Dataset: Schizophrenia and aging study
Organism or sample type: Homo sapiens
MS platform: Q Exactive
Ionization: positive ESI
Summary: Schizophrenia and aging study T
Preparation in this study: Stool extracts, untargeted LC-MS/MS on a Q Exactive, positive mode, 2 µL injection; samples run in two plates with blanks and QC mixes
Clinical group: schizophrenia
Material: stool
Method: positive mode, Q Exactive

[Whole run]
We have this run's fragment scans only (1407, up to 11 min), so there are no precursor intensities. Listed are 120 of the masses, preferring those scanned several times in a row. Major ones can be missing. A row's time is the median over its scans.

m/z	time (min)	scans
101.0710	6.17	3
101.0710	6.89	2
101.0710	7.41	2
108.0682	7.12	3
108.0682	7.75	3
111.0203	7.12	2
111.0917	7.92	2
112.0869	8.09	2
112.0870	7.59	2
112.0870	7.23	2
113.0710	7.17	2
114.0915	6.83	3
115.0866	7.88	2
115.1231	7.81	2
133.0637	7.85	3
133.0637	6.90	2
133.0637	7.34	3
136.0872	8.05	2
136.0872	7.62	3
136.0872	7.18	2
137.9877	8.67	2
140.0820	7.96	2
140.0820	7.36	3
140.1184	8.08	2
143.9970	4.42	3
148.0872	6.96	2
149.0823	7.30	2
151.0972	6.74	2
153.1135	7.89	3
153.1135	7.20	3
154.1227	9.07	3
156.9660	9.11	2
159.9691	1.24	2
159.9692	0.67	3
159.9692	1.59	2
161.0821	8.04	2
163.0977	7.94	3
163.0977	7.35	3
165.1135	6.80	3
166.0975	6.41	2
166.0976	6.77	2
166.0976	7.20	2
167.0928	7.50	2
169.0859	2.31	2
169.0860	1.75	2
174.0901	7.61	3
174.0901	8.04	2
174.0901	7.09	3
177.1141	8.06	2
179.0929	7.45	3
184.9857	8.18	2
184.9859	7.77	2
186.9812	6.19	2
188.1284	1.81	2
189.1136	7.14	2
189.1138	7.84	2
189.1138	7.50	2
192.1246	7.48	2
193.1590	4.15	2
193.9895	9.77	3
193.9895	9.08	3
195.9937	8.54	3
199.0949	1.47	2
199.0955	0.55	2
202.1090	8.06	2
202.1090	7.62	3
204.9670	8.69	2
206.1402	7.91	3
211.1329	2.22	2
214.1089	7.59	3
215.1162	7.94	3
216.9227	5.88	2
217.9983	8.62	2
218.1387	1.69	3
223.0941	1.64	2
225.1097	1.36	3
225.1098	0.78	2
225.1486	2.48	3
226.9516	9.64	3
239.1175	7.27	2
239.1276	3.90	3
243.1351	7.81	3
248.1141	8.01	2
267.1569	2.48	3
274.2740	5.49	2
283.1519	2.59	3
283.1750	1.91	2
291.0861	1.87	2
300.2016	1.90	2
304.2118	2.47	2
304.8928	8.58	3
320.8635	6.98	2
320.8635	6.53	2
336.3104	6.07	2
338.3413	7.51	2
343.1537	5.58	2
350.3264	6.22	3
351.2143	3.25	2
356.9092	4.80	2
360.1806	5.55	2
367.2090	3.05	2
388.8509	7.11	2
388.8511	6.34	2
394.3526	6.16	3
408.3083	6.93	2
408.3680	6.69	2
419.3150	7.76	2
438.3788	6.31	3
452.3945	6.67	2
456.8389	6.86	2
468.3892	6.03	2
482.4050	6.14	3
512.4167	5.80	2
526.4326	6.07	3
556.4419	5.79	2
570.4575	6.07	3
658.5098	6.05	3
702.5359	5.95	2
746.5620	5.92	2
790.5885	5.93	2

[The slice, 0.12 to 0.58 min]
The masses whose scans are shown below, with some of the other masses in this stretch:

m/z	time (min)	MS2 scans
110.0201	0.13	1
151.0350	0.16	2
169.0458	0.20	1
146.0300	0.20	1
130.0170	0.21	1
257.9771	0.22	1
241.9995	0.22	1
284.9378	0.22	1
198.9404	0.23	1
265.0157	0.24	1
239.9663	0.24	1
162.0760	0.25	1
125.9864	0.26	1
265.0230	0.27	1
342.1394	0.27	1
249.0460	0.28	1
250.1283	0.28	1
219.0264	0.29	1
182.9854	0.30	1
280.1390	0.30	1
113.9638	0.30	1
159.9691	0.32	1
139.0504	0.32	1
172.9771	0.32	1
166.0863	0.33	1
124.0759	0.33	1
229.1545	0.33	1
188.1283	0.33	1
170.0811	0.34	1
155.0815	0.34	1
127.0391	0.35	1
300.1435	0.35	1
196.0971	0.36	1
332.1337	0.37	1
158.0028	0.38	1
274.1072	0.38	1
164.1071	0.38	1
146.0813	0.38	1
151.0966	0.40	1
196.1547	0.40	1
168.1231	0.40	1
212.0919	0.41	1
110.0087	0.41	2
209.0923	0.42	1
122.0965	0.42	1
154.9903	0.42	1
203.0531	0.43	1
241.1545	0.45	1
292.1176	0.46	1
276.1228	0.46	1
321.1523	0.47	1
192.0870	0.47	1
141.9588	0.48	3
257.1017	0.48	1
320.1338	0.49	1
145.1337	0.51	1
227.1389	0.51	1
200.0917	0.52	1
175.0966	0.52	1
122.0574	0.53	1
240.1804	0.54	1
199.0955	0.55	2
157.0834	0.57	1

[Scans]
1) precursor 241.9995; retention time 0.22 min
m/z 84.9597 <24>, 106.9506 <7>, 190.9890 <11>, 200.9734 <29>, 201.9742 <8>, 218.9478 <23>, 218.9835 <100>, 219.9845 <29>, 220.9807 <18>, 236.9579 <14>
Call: Likely inorganic or metal-containing ion.

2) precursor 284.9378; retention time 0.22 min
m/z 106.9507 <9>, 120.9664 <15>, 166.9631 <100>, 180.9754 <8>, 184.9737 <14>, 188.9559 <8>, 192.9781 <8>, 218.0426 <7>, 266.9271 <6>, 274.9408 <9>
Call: Likely inorganic or metal-containing ion.

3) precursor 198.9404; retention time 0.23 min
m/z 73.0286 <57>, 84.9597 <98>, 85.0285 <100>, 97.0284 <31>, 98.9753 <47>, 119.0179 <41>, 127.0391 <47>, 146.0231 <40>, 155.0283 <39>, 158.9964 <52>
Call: No annotation.

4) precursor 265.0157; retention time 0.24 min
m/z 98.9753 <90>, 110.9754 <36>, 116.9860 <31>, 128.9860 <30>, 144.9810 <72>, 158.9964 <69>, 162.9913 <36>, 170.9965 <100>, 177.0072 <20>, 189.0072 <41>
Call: Likely calcium adduct ion: CaC12H10O3Na+.

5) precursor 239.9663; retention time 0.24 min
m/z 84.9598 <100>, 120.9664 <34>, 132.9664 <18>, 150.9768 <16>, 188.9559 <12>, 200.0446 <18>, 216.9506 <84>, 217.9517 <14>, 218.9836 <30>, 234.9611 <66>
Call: Likely inorganic or metal-containing ion.

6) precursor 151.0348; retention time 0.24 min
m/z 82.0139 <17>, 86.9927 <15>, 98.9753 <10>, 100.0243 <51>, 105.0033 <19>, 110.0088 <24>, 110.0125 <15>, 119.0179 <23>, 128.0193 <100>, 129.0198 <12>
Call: Likely magnesium adduct ion: MgC5H7N2O2+.

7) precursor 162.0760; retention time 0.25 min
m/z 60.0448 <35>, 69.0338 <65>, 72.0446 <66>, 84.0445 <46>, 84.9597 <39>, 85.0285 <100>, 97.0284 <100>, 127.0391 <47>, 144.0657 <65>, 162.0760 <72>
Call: Ion formula C6H12NO4+; adduct and structure open.

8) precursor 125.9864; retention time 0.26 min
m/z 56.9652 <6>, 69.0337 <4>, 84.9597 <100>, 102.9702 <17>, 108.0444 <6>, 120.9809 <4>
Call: Likely calcium adduct ion: CaC3H4NO2+.

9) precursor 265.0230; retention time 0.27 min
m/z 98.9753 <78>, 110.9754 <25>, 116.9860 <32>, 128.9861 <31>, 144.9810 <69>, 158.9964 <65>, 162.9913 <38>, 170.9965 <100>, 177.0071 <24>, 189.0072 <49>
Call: Likely calcium adduct ion: CaC7H13O8+.

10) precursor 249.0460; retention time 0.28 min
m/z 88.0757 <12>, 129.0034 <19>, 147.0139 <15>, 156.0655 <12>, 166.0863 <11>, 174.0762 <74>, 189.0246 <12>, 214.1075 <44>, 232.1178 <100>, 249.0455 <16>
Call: Neutral losses: C2H4O2 to 189.0246.

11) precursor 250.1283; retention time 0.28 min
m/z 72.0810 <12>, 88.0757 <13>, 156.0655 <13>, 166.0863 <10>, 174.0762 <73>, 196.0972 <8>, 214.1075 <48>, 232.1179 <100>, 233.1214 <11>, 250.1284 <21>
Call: C10H20NO6+; most likely C10H19NO6 as [M+H]+. No structure assigned.
Chance of each structure for C10H19NO6 [M+H]+: 25% CC(=O)CCNC1C(O)OC(CO)C(O)C1O | 8% CC(=O)CCNC(C=O)C(O)C(O)C(O)CO (in silico) | 67% not listed

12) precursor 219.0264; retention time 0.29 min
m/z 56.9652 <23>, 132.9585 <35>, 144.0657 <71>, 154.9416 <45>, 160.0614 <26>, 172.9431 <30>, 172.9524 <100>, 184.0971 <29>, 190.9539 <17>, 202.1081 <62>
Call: Tentative composition C6H12KO6+. A better scan would help confirm this. Some main peaks are unassigned, so the spectrum may be mixed.

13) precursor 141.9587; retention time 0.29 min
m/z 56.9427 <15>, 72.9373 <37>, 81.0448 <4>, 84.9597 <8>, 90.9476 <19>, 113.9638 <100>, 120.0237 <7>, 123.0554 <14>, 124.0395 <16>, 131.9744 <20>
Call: Likely inorganic or metal-containing ion.

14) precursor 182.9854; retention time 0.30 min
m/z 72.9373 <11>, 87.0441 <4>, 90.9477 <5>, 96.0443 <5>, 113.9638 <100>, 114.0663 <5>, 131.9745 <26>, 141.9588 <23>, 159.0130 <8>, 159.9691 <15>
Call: Likely inorganic or metal-containing ion.

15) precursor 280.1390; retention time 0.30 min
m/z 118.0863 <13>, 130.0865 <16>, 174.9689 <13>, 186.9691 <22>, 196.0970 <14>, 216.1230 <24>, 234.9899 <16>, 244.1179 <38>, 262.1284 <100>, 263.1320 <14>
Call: Assigned product ions: 262.1284 C11H20NO6+, 244.1179 C11H18NO5+, 216.1230 C10H18NO4+. C11H22NO7+; most likely C11H21NO7 as [M+H]+. No structure assigned. Likely class: Carboxylic acids and derivatives.
Chance of each structure for C11H21NO7 [M+H]+: 15% N-(1-Deoxy-1-fructosyl)valine, CC(C)C(NCC1(O)OC(CO)C(O)C1O)C(=O)O | 8% CC(C)C(NCC(=O)C(O)C(O)C(O)CO)C(=O)O | 7% N-(1-deoxy-fructopyranos-1-yl)-valine betaine, CC(C)C(NCC1(O)OCC(O)C(O)C1O)C(=O)O | 70% not listed

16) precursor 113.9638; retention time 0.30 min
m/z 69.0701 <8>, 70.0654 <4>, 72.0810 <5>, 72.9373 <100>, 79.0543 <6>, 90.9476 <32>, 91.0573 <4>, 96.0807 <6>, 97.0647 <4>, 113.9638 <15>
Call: Likely iron adduct ion: FeC2H4NO+.

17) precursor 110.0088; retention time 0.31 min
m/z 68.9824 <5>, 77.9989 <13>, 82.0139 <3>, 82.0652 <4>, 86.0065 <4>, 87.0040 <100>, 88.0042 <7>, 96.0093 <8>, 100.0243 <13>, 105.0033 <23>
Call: Likely magnesium adduct ion: MgC3H4NO2+.

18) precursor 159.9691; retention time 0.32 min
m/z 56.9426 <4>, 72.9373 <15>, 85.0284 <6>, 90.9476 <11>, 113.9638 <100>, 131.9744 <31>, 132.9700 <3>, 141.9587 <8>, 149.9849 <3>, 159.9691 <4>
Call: Likely inorganic or metal-containing ion.

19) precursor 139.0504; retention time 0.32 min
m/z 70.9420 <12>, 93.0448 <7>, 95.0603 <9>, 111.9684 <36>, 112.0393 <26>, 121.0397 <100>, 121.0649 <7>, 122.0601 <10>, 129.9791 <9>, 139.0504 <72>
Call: C6H7N2O2+; most likely C6H6N2O2 as [M+H]+. No structure assigned.
Chance of each structure for C6H6N2O2 [M+H]+: 36% Urocanic acid, O=C(O)C=Cc1cnc[nH]1 | 14% 2-aminonicotinic acid, Nc1ncccc1C(=O)O | 50% not listed

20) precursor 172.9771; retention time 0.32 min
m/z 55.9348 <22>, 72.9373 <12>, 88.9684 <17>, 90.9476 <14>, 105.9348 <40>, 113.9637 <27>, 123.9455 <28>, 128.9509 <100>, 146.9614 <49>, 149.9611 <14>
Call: Likely inorganic or metal-containing ion.

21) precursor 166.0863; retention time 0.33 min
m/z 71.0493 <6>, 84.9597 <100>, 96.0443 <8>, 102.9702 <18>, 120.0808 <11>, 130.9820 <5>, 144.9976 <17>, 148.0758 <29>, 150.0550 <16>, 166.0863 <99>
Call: Neutral losses: H2O to 148.0758, CH2O2 to 120.0808. Fragment formulas: 150.0550 C8H8NO2+, 148.0758 C9H10NO+, 120.0808 C8H10N+. Ion formula C9H12NO2+; adduct and structure open.

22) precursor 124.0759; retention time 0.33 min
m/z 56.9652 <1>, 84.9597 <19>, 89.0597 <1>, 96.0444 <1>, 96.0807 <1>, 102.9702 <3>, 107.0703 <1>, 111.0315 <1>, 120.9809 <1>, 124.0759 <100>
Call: Ion formula C7H10NO+; adduct and structure open. A better scan would help confirm this.

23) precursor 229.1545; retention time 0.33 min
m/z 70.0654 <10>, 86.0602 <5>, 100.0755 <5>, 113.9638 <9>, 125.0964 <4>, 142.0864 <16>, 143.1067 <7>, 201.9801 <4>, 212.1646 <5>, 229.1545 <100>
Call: Fragment formulas: 143.1067 C8H15O2+, 142.0864 C7H12NO2+, 86.0602 C4H8NO+, 70.0654 C4H8N+. C11H21N2O3+; most likely C11H20N2O3 as [M+H]+. No structure assigned.

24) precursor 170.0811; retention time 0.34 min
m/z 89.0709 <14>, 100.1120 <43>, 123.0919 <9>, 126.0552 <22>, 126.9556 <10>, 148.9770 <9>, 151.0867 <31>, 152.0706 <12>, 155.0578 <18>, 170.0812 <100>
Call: Neutral losses: H2O to 152.0706. Ion formula C8H12NO3+; adduct and structure open.

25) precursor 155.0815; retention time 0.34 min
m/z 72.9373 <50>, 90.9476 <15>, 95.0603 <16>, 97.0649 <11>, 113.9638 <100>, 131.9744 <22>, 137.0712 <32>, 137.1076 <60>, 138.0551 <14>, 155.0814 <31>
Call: Neutral losses: NH3 to 138.0551, H2O to 137.0712, C2H4O2 to 95.0603. Assigned ions: 138.0551 C7H8NO2+, 137.0712 C7H9N2O+, 97.0649 C6H9O+, 95.0603 C5H7N2+. Tentative composition C7H11N2O2+. Some main peaks are unassigned, so the spectrum may be mixed.

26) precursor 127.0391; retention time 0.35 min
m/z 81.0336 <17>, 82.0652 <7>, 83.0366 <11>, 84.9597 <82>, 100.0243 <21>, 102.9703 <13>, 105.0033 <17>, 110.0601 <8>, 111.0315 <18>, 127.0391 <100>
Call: Neutral losses: CH2O2 to 81.0336. Tentative composition C6H7O3+. A better scan would help confirm this.

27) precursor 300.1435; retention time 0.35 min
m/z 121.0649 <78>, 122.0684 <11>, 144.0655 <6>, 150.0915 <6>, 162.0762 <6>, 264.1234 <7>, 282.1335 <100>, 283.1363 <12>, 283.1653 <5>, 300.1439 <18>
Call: Fragments: 282.1335 C14H20NO5+, 264.1234 C14H18NO4+, 144.0655 C6H10NO3+, 121.0649 C8H9O+. C14H22NO6+; most likely C14H21NO6 as [M+H]+. No structure assigned.
Chance of each structure for C14H21NO6 [M+H]+: 6% Oc1ccc(CCNCC2(O)OCC(O)C(O)C2O)cc1 (in silico) | 5% OCC1OC(O)(CNCCc2ccc(O)cc2)C(O)C1O (in silico) | 89% not listed

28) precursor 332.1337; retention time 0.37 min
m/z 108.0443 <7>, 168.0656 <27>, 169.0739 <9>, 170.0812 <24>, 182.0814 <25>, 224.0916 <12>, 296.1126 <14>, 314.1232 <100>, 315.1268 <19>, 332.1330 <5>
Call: C14H22NO8+; most likely C14H21NO8 as [M+H]+. No structure assigned.

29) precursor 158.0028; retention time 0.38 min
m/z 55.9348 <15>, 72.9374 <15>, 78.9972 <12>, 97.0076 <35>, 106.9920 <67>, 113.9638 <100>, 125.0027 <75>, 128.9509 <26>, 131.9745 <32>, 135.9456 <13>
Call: Likely iron adduct ion: FeC5H10O2+. A better scan would help confirm this.

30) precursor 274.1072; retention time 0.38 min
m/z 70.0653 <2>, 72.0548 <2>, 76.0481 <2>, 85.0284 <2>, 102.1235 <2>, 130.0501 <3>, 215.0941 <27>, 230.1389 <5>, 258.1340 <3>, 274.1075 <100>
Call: Tentative composition C15H16NO4+.

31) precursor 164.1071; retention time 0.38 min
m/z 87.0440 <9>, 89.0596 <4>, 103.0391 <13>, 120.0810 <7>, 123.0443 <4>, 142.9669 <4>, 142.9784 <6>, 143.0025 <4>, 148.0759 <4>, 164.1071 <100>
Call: Fragments: 148.0759 C9H10NO+, 120.0810 C8H10N+. Tentative composition C10H14NO+.

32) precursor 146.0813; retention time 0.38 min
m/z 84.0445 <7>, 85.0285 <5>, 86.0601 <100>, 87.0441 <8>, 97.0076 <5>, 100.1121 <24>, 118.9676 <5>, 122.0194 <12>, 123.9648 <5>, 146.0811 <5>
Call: Assigned product ions: 87.0441 C4H7O2+, 86.0601 C4H8NO+, 85.0285 C4H5O2+, 84.0445 C4H6NO+. C6H12NO3+; most likely C6H11NO3 as [M+H]+. No structure assigned.
Chance of each structure for C6H11NO3 [M+H]+: 25% 4-acetamidobutanoate, CC(=O)NCCCC(=O)O | 75% not listed

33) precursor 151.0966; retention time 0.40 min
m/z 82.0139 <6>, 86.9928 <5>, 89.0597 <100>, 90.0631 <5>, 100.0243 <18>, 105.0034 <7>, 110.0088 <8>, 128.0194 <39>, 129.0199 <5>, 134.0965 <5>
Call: [M+H]+ of C6H14O4, probably Triethylene glycol, OCCOCCOCCO. Likely class: Organooxygen compounds.
Chance of each structure for C6H14O4 [M+H]+: 79% Triethylene glycol, OCCOCCOCCO | 21% not listed

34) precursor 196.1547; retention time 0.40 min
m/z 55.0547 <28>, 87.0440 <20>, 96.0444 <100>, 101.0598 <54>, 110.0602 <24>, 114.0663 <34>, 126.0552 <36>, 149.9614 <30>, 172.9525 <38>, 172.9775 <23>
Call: Tentative composition C8H22NO4+. This spectrum alone may not be enough to confirm it.

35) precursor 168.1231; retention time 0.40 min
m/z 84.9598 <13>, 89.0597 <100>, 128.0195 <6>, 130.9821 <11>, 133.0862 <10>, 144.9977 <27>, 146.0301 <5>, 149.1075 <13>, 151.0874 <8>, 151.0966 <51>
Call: Elutes with scan 33, and together they fit one molecule, C6H14O4, as [M+H]+ there and [M+NH4]+ here. Neutral losses: NH3 to 151.0966. Tentatively Triethylene glycol, OCCOCCOCCO (C6H14O4, [M+NH4]+).
Chance of each structure for C6H14O4 [M+NH4]+: 69% Triethylene glycol, OCCOCCOCCO | 31% not listed

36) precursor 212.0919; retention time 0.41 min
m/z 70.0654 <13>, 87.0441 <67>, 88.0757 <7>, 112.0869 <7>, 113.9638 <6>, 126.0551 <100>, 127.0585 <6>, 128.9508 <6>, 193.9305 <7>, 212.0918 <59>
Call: C10H14NO4+; most likely C10H13NO4 as [M+H]+. No structure assigned. Likely class: Pyridines and derivatives.
Chance of each structure for C10H13NO4 [M+H]+: 18% 4-(3-hydroxy-2-methyl-4-oxo-1-pyridinyl)butanoic acid, Cc1c(O)c(=O)ccn1CCCC(=O)O | 4% 4-[5-hydroxy-2-(hydroxymethyl)pyridin-1-ium-1-yl]butanoate, O=C([O-])CCC[n+]1cc(O)ccc1CO | 78% not listed

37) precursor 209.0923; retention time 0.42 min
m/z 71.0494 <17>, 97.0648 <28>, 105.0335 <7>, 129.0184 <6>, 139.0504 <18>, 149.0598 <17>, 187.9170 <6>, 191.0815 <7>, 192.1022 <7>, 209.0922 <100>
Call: Neutral losses: H2O to 191.0815. Tentative composition C10H13N2O3+.

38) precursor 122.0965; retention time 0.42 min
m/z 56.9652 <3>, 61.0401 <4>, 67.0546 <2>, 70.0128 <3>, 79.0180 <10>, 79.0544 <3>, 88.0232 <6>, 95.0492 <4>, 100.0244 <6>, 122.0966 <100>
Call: Ion formula C8H12N+; adduct and structure open. A better scan would help confirm this.

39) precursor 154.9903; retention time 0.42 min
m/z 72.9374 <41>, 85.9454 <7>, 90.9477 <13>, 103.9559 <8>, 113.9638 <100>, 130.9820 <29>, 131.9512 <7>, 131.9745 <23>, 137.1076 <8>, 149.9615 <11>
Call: Likely inorganic or metal-containing ion.

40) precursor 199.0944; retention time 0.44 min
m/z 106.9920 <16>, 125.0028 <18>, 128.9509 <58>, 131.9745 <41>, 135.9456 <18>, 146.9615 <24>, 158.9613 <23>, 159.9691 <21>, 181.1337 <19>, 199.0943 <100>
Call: No annotation.

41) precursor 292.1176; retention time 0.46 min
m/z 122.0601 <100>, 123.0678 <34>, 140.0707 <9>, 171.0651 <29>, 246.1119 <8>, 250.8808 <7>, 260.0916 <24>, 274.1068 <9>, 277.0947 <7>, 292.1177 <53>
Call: Ion formula C15H18NO5+; adduct and structure open.

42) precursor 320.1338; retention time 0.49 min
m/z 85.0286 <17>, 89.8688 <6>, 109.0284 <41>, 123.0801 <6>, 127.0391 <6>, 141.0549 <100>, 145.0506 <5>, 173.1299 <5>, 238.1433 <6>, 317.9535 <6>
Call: Ion formula C13H22NO8+; adduct and structure open. Likely class: Organooxygen compounds.

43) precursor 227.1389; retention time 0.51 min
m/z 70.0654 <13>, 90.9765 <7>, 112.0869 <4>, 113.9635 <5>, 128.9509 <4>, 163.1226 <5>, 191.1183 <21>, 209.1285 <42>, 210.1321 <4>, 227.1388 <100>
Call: Peaks explained: 209.1285 C11H17N2O2+, 191.1183 C11H15N2O+, 70.0654 C4H8N+. Ion formula C11H19N2O3+; adduct and structure open.

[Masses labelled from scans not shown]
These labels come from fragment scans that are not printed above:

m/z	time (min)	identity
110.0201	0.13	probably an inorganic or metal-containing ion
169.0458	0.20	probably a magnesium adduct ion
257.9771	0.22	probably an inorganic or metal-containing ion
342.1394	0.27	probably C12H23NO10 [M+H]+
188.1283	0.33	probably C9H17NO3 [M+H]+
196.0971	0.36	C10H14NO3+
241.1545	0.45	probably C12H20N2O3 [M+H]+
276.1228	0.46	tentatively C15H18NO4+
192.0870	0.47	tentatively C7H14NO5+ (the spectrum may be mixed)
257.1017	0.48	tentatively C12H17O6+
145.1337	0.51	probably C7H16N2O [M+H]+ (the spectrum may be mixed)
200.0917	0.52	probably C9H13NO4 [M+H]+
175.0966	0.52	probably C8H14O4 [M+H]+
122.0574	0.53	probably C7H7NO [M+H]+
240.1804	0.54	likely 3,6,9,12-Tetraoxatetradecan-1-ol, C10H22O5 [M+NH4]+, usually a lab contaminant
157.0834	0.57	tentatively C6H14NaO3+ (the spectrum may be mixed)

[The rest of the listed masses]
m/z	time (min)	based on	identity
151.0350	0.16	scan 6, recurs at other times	probably a magnesium adduct ion (perhaps background, or a peak's tail)
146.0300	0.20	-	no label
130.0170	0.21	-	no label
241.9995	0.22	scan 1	probably an inorganic or metal-containing ion
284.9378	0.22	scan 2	probably an inorganic or metal-containing ion
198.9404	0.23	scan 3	no label
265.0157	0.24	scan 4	probably a calcium adduct ion
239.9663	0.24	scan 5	probably an inorganic or metal-containing ion
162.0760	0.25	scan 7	C6H12NO4+
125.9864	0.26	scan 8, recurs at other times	probably a calcium adduct ion (perhaps background, or a peak's tail)
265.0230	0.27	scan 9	probably a calcium adduct ion
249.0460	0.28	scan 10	no label
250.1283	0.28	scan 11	probably C10H19NO6 [M+H]+
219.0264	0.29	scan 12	tentatively C6H12KO6+ (the spectrum may be mixed)
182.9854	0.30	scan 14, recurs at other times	probably an inorganic or metal-containing ion (perhaps background, or a peak's tail)
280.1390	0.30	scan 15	probably C11H21NO7 [M+H]+
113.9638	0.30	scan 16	probably an iron adduct ion
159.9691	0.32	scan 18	probably an inorganic or metal-containing ion
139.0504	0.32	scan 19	probably C6H6N2O2 [M+H]+
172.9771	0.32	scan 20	probably an inorganic or metal-containing ion
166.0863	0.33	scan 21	probably C9H12NO2+
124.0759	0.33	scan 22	probably C7H10NO+
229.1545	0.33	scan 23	probably C11H20N2O3 [M+H]+
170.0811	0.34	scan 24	probably C8H12NO3+
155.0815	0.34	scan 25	tentatively C7H11N2O2+ (the spectrum may be mixed)
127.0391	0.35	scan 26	tentatively C6H7O3+
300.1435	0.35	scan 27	probably C14H21NO6 [M+H]+
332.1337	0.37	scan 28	probably C14H21NO8 [M+H]+
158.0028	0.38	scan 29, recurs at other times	probably an iron adduct ion (perhaps background, or a peak's tail)
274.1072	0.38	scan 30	tentatively C15H16NO4+
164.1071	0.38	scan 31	tentatively C10H14NO+
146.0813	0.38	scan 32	probably C6H11NO3 [M+H]+
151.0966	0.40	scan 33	likely Triethylene glycol, C6H14O4 [M+H]+, usually a lab contaminant
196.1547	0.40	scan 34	tentatively C8H22NO4+
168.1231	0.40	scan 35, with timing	probably [M+NH4]+ of the molecule that gives 151.0966 (likely Triethylene glycol), usually a lab contaminant
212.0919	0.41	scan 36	probably C10H13NO4 [M+H]+
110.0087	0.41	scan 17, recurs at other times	probably a magnesium adduct ion (perhaps background, or a peak's tail)
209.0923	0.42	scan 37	tentatively C10H13N2O3+
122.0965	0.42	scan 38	probably C8H12N+
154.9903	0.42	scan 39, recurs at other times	probably an inorganic or metal-containing ion (perhaps background, or a peak's tail)
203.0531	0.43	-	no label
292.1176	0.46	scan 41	C15H18NO5+
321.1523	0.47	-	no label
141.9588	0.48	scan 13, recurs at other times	probably an inorganic or metal-containing ion (perhaps background, or a peak's tail)
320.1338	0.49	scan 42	C13H22NO8+
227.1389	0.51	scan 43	C11H19N2O3+
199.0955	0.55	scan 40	no label

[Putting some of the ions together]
- At 0.40 min, 2 masses probably come from one molecule, likely Triethylene glycol (C6H14O4), usually a lab contaminant: 151.0966 [M+H]+ and 168.1231 [M+NH4]+.